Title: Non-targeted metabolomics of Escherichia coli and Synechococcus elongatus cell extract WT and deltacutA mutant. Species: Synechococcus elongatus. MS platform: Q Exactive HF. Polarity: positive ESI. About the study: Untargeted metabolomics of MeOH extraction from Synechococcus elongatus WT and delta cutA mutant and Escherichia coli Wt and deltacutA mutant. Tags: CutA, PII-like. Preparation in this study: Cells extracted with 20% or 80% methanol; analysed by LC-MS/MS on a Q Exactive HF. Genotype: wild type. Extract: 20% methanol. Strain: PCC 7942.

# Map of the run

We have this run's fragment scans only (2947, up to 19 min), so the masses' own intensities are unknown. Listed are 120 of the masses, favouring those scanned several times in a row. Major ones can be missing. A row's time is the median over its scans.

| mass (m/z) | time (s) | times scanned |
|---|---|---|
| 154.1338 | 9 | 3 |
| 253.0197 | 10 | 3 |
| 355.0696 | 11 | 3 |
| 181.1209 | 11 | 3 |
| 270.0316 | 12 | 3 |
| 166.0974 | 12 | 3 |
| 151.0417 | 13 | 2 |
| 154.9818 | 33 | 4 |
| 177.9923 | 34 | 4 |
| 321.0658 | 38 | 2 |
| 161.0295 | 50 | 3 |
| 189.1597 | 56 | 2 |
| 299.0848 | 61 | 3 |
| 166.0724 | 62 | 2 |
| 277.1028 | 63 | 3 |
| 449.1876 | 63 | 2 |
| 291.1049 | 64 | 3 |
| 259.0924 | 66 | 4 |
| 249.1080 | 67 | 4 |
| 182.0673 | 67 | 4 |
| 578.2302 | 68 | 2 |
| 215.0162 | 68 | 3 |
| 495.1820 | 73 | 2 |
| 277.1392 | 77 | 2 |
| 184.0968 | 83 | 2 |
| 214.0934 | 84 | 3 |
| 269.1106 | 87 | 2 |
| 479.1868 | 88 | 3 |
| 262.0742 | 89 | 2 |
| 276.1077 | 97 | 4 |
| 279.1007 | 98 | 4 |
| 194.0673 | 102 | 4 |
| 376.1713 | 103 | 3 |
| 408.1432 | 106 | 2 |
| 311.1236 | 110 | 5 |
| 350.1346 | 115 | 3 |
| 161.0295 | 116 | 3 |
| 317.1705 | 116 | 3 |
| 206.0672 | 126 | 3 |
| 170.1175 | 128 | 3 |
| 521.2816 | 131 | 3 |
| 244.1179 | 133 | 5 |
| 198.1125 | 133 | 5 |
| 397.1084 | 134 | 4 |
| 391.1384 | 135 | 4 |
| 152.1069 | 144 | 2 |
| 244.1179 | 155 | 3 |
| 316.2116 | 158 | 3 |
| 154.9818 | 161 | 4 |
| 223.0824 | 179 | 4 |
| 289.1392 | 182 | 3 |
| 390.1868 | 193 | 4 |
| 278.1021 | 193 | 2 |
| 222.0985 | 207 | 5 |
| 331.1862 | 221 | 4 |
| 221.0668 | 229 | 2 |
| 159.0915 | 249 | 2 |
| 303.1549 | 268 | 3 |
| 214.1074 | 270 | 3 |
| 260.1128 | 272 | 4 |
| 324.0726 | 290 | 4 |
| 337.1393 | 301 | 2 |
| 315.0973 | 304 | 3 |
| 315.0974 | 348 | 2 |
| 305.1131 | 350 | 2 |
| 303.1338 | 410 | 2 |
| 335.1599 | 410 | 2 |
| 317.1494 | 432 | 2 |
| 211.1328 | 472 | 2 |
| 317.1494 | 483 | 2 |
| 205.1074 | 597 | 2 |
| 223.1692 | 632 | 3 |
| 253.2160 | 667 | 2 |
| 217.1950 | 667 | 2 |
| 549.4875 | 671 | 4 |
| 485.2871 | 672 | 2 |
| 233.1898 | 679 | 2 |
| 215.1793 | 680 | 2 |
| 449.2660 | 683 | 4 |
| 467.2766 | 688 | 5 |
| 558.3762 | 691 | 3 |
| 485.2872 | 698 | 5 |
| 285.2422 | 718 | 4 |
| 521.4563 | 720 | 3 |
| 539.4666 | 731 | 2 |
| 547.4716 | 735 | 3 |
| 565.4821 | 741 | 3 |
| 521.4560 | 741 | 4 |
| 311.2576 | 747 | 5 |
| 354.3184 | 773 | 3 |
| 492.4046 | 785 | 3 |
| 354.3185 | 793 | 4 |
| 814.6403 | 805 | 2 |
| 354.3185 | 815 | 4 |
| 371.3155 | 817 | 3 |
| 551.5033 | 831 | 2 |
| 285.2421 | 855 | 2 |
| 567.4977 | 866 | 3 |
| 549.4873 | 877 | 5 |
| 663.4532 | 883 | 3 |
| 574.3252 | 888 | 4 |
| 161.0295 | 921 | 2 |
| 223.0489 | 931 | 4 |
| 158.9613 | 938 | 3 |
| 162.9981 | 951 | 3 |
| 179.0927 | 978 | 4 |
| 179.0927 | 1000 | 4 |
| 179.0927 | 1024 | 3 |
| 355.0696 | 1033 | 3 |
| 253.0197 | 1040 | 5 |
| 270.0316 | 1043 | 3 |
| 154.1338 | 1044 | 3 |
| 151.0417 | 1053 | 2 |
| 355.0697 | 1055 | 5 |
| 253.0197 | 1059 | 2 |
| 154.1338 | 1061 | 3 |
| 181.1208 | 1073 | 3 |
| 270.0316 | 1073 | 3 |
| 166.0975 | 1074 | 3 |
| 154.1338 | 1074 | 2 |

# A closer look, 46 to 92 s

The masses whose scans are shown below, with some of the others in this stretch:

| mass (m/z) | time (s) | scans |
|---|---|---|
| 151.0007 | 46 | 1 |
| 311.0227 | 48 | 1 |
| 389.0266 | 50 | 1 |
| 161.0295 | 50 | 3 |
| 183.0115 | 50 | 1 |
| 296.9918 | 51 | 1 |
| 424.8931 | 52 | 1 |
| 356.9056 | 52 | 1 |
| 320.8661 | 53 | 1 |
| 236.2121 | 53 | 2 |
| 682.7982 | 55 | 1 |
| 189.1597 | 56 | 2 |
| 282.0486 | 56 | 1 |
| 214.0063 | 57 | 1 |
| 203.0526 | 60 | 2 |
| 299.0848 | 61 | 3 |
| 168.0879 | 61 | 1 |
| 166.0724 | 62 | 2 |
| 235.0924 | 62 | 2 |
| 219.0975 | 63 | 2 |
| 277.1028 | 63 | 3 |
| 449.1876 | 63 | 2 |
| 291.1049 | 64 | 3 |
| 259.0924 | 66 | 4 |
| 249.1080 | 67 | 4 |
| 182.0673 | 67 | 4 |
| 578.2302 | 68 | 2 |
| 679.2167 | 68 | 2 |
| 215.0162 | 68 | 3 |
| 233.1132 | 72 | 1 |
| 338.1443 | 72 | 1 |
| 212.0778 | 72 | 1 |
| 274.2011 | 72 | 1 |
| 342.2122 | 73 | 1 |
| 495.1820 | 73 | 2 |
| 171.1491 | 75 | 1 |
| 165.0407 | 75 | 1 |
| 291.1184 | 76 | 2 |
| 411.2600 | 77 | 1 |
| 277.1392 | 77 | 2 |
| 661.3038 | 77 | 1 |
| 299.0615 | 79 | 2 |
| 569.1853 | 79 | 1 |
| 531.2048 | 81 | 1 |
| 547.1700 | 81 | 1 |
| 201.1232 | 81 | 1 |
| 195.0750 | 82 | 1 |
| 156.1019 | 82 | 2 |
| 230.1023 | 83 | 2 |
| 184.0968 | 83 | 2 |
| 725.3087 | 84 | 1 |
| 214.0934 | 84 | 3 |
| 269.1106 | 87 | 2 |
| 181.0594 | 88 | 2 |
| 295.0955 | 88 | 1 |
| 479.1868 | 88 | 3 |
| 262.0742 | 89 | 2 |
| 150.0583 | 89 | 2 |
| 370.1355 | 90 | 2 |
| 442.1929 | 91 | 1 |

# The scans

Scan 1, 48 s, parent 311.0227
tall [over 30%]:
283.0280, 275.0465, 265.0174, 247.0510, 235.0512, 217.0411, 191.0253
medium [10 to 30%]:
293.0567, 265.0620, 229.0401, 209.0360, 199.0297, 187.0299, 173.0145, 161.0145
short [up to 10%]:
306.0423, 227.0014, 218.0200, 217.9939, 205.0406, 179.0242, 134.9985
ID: Neutral losses: CO to 283.0280, HCl to 275.0465, CH2O2 to 265.0174. Tentative formulas, best first: C13H9ClFN2O4+, score 0.08. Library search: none.

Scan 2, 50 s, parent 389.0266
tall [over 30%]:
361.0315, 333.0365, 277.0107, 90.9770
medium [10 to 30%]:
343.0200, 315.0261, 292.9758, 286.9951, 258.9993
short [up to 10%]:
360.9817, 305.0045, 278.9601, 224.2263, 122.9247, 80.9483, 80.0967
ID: Neutral losses: CO to 361.0315, C2H2O3 to 315.0261. Tentative formulas, best first: C17H13N2O5S2+, score 0.08. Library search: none.

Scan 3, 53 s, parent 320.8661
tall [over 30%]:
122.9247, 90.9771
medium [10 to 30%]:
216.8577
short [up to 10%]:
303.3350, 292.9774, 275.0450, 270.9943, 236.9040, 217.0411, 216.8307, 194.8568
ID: Reads as inorganic or metal-containing ion. (p = 0.80)

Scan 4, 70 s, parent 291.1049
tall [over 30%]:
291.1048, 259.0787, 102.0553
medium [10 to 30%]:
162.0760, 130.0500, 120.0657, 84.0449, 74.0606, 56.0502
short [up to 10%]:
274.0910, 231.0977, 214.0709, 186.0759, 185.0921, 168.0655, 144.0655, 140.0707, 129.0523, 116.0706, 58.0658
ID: Neutral losses: CH4O to 259.0787. Low-mass fragments fit 168.0655 C8H10NO3+, 162.0760 C6H12NO4+, 130.0500 C5H8NO3+, 120.0657 C4H10NO3+, 102.0553 C4H8NO2+, 84.0449 C4H6NO+. No confident formula. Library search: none.

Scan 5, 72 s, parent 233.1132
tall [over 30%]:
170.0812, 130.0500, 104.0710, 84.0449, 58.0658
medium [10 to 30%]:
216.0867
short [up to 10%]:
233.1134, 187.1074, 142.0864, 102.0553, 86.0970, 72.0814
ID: Likely gamma-Glutamyl-2-aminobutyric acid, CCC(NC(=O)CCC(N)C(=O)O)C(=O)O (C9H16N2O5, [M+H]+). (p = 0.83).
Structure candidates for C9H16N2O5 [M+H]+, most likely first: gamma-Glutamyl-2-aminobutyric acid, CCC(NC(=O)CCC(N)C(=O)O)C(=O)O, p=83%; not listed, p=17%
Peak formulas, by exact mass: m/z 233.1134 precursor; m/z 216.0867 C9H14NO5+ (NH3 lost); m/z 170.0812 C8H12NO3+ (CH5NO2 lost); m/z 142.0864 C7H12NO2+ (C2H5NO3 lost); m/z 130.0500 C5H8NO3+; m/z 104.0710 C4H10NO2+; m/z 86.0970 C5H12N+; m/z 84.0449 C4H6NO+; m/z 58.0658 C3H8N+

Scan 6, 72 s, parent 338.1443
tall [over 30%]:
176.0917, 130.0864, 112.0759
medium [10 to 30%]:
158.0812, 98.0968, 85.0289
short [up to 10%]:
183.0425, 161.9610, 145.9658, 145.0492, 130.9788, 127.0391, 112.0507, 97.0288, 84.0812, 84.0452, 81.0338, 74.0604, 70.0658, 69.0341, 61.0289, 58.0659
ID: Likely formula C13H23NO9 ([M+H]+, ion C13H24NO9+). (p = 0.82).
Peak formulas, by exact mass: m/z 176.0917 C7H14NO4+; m/z 158.0812 C7H12NO3+; m/z 145.0492 C6H9O4+; m/z 130.0864 C6H12NO2+; m/z 127.0391 C6H7O3+; m/z 112.0759 C6H10NO+; m/z 98.0968 C6H12N+; m/z 97.0288 C5H5O2+; m/z 85.0289 C4H5O2+; m/z 84.0812 C5H10N+; m/z 70.0658 C4H8N+; m/z 69.0341 C4H5O+; m/z 58.0659 C3H8N+

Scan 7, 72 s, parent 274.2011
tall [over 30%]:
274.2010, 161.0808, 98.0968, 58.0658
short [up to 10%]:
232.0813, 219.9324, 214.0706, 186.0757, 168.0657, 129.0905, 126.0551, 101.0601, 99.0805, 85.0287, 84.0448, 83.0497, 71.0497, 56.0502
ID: Tentative composition C14H28NO4+. (p = 0.73).
Peak formulas, by exact mass: m/z 274.2010 precursor; m/z 161.0808 C7H13O4+; m/z 126.0551 C6H8NO2+; m/z 101.0601 C5H9O2+; m/z 98.0968 C6H12N+; m/z 85.0287 C4H5O2+; m/z 83.0497 C5H7O+; m/z 71.0497 C4H7O+; m/z 58.0658 C3H8N+; m/z 56.0502 C3H6N+

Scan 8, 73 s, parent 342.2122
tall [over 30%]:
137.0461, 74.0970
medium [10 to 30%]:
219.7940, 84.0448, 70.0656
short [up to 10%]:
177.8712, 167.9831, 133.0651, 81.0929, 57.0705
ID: Low-mass fragments fit 137.0461 C5H5N4O+, 84.0448 C4H6NO+, 70.0656 C4H8N+. No confident formula. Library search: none.

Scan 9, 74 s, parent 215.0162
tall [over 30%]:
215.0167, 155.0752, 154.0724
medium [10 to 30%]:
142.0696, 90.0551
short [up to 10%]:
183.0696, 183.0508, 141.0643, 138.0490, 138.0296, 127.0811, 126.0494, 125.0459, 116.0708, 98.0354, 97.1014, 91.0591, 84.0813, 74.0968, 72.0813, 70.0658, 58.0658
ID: Tentative composition C6H8NaO7+. The call may need more than this one scan. Some main peaks are unassigned, so the spectrum may be mixed.

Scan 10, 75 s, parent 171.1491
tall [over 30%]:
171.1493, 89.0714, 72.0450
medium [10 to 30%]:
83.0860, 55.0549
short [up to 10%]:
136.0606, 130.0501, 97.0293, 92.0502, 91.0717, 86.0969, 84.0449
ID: Likely formula C9H18N2O ([M+H]+, ion C9H19N2O+). (p = 0.89).
Structure candidates for C9H18N2O [M+H]+, most likely first: 3-Cyclohexyl-1,1-dimethylurea, CN(C)C(=O)NC1CCCCC1, p=28%; not listed, p=72%
Peak formulas, by exact mass: m/z 171.1493 precursor; m/z 89.0714 C3H9N2O+ (C6H10 lost); m/z 86.0969 C5H12N+ (C4H7NO lost); m/z 84.0449 C4H6NO+ (C5H13N lost); m/z 83.0860 C6H11+ (C3H8N2O lost); m/z 72.0450 C3H6NO+ (C6H13N lost); m/z 55.0549 C4H7+

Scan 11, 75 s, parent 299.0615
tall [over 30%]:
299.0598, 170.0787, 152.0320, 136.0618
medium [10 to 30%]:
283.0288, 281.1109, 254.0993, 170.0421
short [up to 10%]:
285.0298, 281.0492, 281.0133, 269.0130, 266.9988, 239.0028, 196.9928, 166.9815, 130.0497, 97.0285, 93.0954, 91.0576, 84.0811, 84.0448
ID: Low-mass fragments fit 136.0618 C5H6N5+, 130.0497 C5H8NO3+, 97.0285 C5H5O2+, 84.0811 C5H10N+, 84.0448 C4H6NO+. No confident formula. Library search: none.

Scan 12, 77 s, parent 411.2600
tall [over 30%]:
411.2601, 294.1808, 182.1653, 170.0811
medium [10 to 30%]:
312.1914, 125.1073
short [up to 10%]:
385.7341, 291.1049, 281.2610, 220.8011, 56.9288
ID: Tentative composition C20H35N4O5+. (p = 0.85).
Peak formulas, by exact mass: m/z 411.2601 precursor; m/z 312.1914 C15H26N3O4+ (C5H9NO lost); m/z 294.1808 C15H24N3O3+; m/z 182.1653 C10H20N3+; m/z 170.0811 C8H12NO3+; m/z 125.1073 C7H13N2+

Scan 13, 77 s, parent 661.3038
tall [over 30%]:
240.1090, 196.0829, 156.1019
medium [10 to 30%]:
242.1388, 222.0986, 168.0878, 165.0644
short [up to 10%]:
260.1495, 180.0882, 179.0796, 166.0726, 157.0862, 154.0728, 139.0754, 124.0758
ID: Low-mass fragments fit 168.0878 C6H10N5O+, 166.0726 C6H8N5O+, 156.1019 C8H14NO2+, 124.0758 C7H10NO+. No confident formula. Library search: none.

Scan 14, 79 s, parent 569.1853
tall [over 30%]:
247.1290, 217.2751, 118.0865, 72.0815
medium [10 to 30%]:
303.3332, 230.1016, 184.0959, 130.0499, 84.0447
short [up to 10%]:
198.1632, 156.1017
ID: Low-mass fragments fit 156.1017 C8H14NO2+, 130.0499 C5H8NO3+, 118.0865 C5H12NO2+, 84.0447 C4H6NO+. No confident formula. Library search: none.

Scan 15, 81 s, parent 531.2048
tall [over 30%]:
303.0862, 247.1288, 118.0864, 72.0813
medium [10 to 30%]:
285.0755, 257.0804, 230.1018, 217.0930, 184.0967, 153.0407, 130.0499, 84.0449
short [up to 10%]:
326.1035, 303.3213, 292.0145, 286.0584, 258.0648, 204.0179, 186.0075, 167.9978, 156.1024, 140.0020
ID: Low-mass fragments fit 130.0499 C5H8NO3+, 118.0864 C5H12NO2+, 84.0449 C4H6NO+. No confident formula. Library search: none.

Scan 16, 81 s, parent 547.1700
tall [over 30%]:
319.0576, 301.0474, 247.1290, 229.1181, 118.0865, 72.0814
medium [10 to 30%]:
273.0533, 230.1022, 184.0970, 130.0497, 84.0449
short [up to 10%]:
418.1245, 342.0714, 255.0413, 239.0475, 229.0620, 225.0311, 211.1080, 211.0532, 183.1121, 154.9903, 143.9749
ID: Low-mass fragments fit 130.0497 C5H8NO3+, 118.0865 C5H12NO2+, 84.0449 C4H6NO+. No confident formula. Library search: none.

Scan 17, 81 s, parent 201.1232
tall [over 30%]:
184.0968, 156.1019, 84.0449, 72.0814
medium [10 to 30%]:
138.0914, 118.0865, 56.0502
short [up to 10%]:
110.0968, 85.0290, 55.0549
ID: Tentatively 2-(4-aminobut-2-enoylamino)-3-methylbutanoic acid, CC(C)C(NC(=O)C=CCN)C(=O)O (C9H16N2O3, [M+H]+). (p = 0.55).
Structure candidates for C9H16N2O3 [M+H]+, most likely first: 2-(4-aminobut-2-enoylamino)-3-methylbutanoic acid, CC(C)C(NC(=O)C=CCN)C(=O)O, p=55%; CC=C(N)C(=O)NC(C(=O)O)C(C)C (in silico), p=6%; not listed, p=39%
Peak formulas, by exact mass: m/z 184.0968 C9H14NO3+ (NH3 lost); m/z 156.1019 C8H14NO2+ (CH3NO lost); m/z 138.0914 C8H12NO+ (CH5NO2 lost); m/z 118.0865 C5H12NO2+ (C4H5NO lost); m/z 110.0968 C7H12N+ (C2H5NO3 lost); m/z 84.0449 C4H6NO+; m/z 72.0814 C4H10N+; m/z 56.0502 C3H6N+

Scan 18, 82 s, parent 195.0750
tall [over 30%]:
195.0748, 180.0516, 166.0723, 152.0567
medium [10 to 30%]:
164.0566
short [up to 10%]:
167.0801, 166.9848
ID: Low-mass fragments fit 166.0723 C6H8N5O+, 164.0566 C6H6N5O+. No confident formula. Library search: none.

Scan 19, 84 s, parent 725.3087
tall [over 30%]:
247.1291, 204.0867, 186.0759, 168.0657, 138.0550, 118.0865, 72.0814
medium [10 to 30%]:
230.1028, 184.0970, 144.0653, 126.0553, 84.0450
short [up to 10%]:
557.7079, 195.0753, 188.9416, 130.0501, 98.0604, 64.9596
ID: Tentative composition C29H49N4O17+. (p = 0.80).
Peak formulas, by exact mass: m/z 247.1291 C10H19N2O5+; m/z 230.1028 C10H16NO5+; m/z 204.0867 C8H14NO5+; m/z 186.0759 C8H12NO4+; m/z 184.0970 C9H14NO3+; m/z 168.0657 C8H10NO3+; m/z 144.0653 C6H10NO3+; m/z 138.0550 C7H8NO2+; m/z 130.0501 C5H8NO3+; m/z 126.0553 C6H8NO2+; m/z 118.0865 C5H12NO2+; m/z 98.0604 C5H8NO+; m/z 84.0450 C4H6NO+; m/z 72.0814 C4H10N+

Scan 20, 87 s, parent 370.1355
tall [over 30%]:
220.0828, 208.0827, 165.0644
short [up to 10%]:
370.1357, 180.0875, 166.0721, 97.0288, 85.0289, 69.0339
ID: Neutral losses: C6H10O5 to 208.0827. Tentative formulas, best first: C14H20N5O7+, score 0.74. The first would be C14H19N5O7 as [M+H]+. Under C14H20N5O7+: fragment formulas: 220.0828 C9H10N5O2+, 85.0289 C4H5O2+. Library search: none.

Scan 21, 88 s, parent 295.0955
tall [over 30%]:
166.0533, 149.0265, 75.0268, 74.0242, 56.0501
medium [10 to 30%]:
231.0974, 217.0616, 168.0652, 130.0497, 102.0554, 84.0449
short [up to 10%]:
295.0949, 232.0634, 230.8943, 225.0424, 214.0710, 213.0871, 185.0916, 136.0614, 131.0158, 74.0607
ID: Tentatively gamma-Glutamyl-methionine sulfoxide, C[S+]([O-])CCC(NC(=O)CCC(N)C(=O)O)C(=O)O (C10H18N2O6S, [M+H]+). (p = 0.55). Likely class: Carboxylic acids and derivatives.
Structure candidates for C10H18N2O6S [M+H]+, most likely first: gamma-Glutamyl-methionine sulfoxide, C[S+]([O-])CCC(NC(=O)CCC(N)C(=O)O)C(=O)O, p=55%; C[S+]([O-])CCC(NC(=O)C(N)CCC(=O)O)C(=O)O, p=4%; not listed, p=41%
Peak formulas, by exact mass: m/z 295.0949 precursor; m/z 232.0634 C9H14NO4S+ (CH5NO2 lost); m/z 231.0974 C9H15N2O5+ (CH4OS lost); m/z 225.0424 C7H13O6S+ (C3H6N2 lost); m/z 214.0710 C9H12NO5+; m/z 185.0916 C8H13N2O3+; m/z 168.0652 C8H10NO3+; m/z 166.0533 C5H12NO3S+; m/z 149.0265 C5H9O3S+; m/z 131.0158 C5H7O2S+; m/z 130.0497 C5H8NO3+; m/z 102.0554 C4H8NO2+; m/z 84.0449 C4H6NO+; m/z 74.0607 C3H8NO+; m/z 74.0242 C2H4NO2+; m/z 56.0501 C3H6N+

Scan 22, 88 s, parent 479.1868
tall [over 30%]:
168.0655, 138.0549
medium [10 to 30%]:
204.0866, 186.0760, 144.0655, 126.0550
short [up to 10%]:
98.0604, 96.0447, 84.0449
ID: [M+H-H2O]+ of C19H32N2O13; probably (NAG)(NAM)-None, CC(=O)NC1C(OC2C(CO)OC(O)C(NC(C)=O)C2OC(C)C(=O)O)OC(CO)C(O)C1O or a near isomer. (p = 0.82). Likely class: Organooxygen compounds.
Structure candidates, most likely first: (NAG)(NAM)-None, CC(=O)NC1C(OC2C(CO)OC(O)C(NC(C)=O)C2OC(C)C(=O)O)OC(CO)C(O)C1O as [M+H-H2O]+, p=48%; (NAG)(anNAM)-None, CC(=O)NC1C(OC2C3COC(O3)C(NC(C)=O)C2OC(C)C(=O)O)OC(CO)C(O)C1O as [M+H]+, p=7%; beta-MurNAc-(1->4)-GlcpNAc, CC(=O)NC1C(O)OC(CO)C(OC2OC(CO)C(O)C(OC(C)C(=O)O)C2NC(C)=O)C1O as [M+H-H2O]+, p=7%; CC(=O)NC1C(OC(=O)C(C)OC2C(O)C(CO)OC(O)C2NC(C)=O)OC(CO)C(O)C1O as [M+H-H2O]+, p=3%; not listed, p=35%
Peak formulas, by exact mass: m/z 204.0866 C8H14NO5+; m/z 186.0760 C8H12NO4+; m/z 168.0655 C8H10NO3+; m/z 144.0655 C6H10NO3+; m/z 138.0549 C7H8NO2+; m/z 126.0550 C6H8NO2+; m/z 98.0604 C5H8NO+; m/z 96.0447 C5H6NO+; m/z 84.0449 C4H6NO+

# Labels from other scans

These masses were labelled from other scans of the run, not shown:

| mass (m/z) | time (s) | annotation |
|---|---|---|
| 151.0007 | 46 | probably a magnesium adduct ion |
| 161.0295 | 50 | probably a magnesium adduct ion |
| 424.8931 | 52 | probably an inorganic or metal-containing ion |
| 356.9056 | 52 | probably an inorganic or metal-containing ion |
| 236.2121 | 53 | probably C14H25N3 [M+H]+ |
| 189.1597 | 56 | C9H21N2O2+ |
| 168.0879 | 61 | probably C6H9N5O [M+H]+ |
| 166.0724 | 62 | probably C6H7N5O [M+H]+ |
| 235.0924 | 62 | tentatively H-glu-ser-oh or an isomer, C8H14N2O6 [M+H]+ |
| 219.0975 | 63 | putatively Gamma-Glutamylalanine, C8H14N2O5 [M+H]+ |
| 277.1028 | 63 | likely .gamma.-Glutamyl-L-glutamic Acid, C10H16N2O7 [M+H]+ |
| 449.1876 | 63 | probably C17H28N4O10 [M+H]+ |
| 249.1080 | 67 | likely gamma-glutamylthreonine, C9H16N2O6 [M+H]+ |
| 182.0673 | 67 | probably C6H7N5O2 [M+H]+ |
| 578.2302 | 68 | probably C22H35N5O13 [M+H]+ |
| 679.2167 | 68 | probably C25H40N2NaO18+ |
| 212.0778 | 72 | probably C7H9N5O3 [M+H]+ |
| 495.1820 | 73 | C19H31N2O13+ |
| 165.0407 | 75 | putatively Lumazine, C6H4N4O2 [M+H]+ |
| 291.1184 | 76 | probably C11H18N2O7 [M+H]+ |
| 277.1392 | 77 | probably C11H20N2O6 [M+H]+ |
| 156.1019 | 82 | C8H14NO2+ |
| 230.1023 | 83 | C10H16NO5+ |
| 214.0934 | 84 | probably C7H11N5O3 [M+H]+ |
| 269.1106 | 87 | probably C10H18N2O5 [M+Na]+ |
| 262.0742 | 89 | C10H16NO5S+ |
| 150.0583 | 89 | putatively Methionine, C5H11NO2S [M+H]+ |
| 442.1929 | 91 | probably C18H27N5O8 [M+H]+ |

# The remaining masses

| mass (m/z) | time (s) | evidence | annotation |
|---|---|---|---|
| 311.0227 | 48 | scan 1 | unknown |
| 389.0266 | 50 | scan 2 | unknown |
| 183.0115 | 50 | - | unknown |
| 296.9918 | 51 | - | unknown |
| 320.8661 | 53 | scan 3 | probably an inorganic or metal-containing ion |
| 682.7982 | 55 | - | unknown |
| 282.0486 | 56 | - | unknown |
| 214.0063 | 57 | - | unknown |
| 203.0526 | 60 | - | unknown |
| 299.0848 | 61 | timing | probably [M+Na]+ of the molecule that gives 277.1028 (likely .gamma.-Glutamyl-L-glutamic Acid) |
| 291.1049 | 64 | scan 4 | unknown |
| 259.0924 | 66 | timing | probably [M+H-H2O]+ of the molecule that gives 277.1028 (likely .gamma.-Glutamyl-L-glutamic Acid) |
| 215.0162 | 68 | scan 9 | tentatively C6H8NaO7+ (the spectrum may be mixed) |
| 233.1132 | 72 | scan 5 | likely gamma-Glutamyl-2-aminobutyric acid, C9H16N2O5 [M+H]+ |
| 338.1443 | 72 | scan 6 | probably C13H23NO9 [M+H]+ |
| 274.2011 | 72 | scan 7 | tentatively C14H28NO4+ |
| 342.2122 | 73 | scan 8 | unknown |
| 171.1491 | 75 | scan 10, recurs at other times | probably C9H18N2O [M+H]+ (perhaps background, or a peak's tail) |
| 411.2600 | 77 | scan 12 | tentatively C20H35N4O5+ |
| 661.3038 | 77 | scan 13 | unknown |
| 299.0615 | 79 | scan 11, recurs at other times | unknown (perhaps background, or a peak's tail) |
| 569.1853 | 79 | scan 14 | unknown |
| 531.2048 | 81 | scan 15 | unknown |
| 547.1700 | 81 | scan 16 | unknown |
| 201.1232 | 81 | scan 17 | tentatively 2-(4-aminobut-2-enoylamino)-3-methylbutanoic acid, C9H16N2O3 [M+H]+ |
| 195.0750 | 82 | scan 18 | unknown |
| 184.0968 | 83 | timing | probably [M+H-NH3]+ of the molecule that gives 201.1232 (C9H16N2O3) |
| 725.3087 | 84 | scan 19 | tentatively C29H49N4O17+ |
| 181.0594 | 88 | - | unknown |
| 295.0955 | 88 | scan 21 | tentatively gamma-Glutamyl-methionine sulfoxide, C10H18N2O6S [M+H]+ |
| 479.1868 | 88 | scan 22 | likely (NAG)(NAM)-None or an isomer, C19H32N2O13 [M+H-H2O]+ |
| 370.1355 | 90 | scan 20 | unknown |

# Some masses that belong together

- At 63 s, 3 masses probably come from one molecule, likely .gamma.-Glutamyl-L-glutamic Acid (C10H16N2O7): 277.1028 [M+H]+, 299.0848 [M+Na]+ and 259.0924 [M+H-H2O]+.
- At 81 s, 2 masses probably come from one molecule, tentatively 2-(4-aminobut-2-enoylamino)-3-methylbutanoic acid (C9H16N2O3): 201.1232 [M+H]+ and 184.0968 [M+H-NH3]+.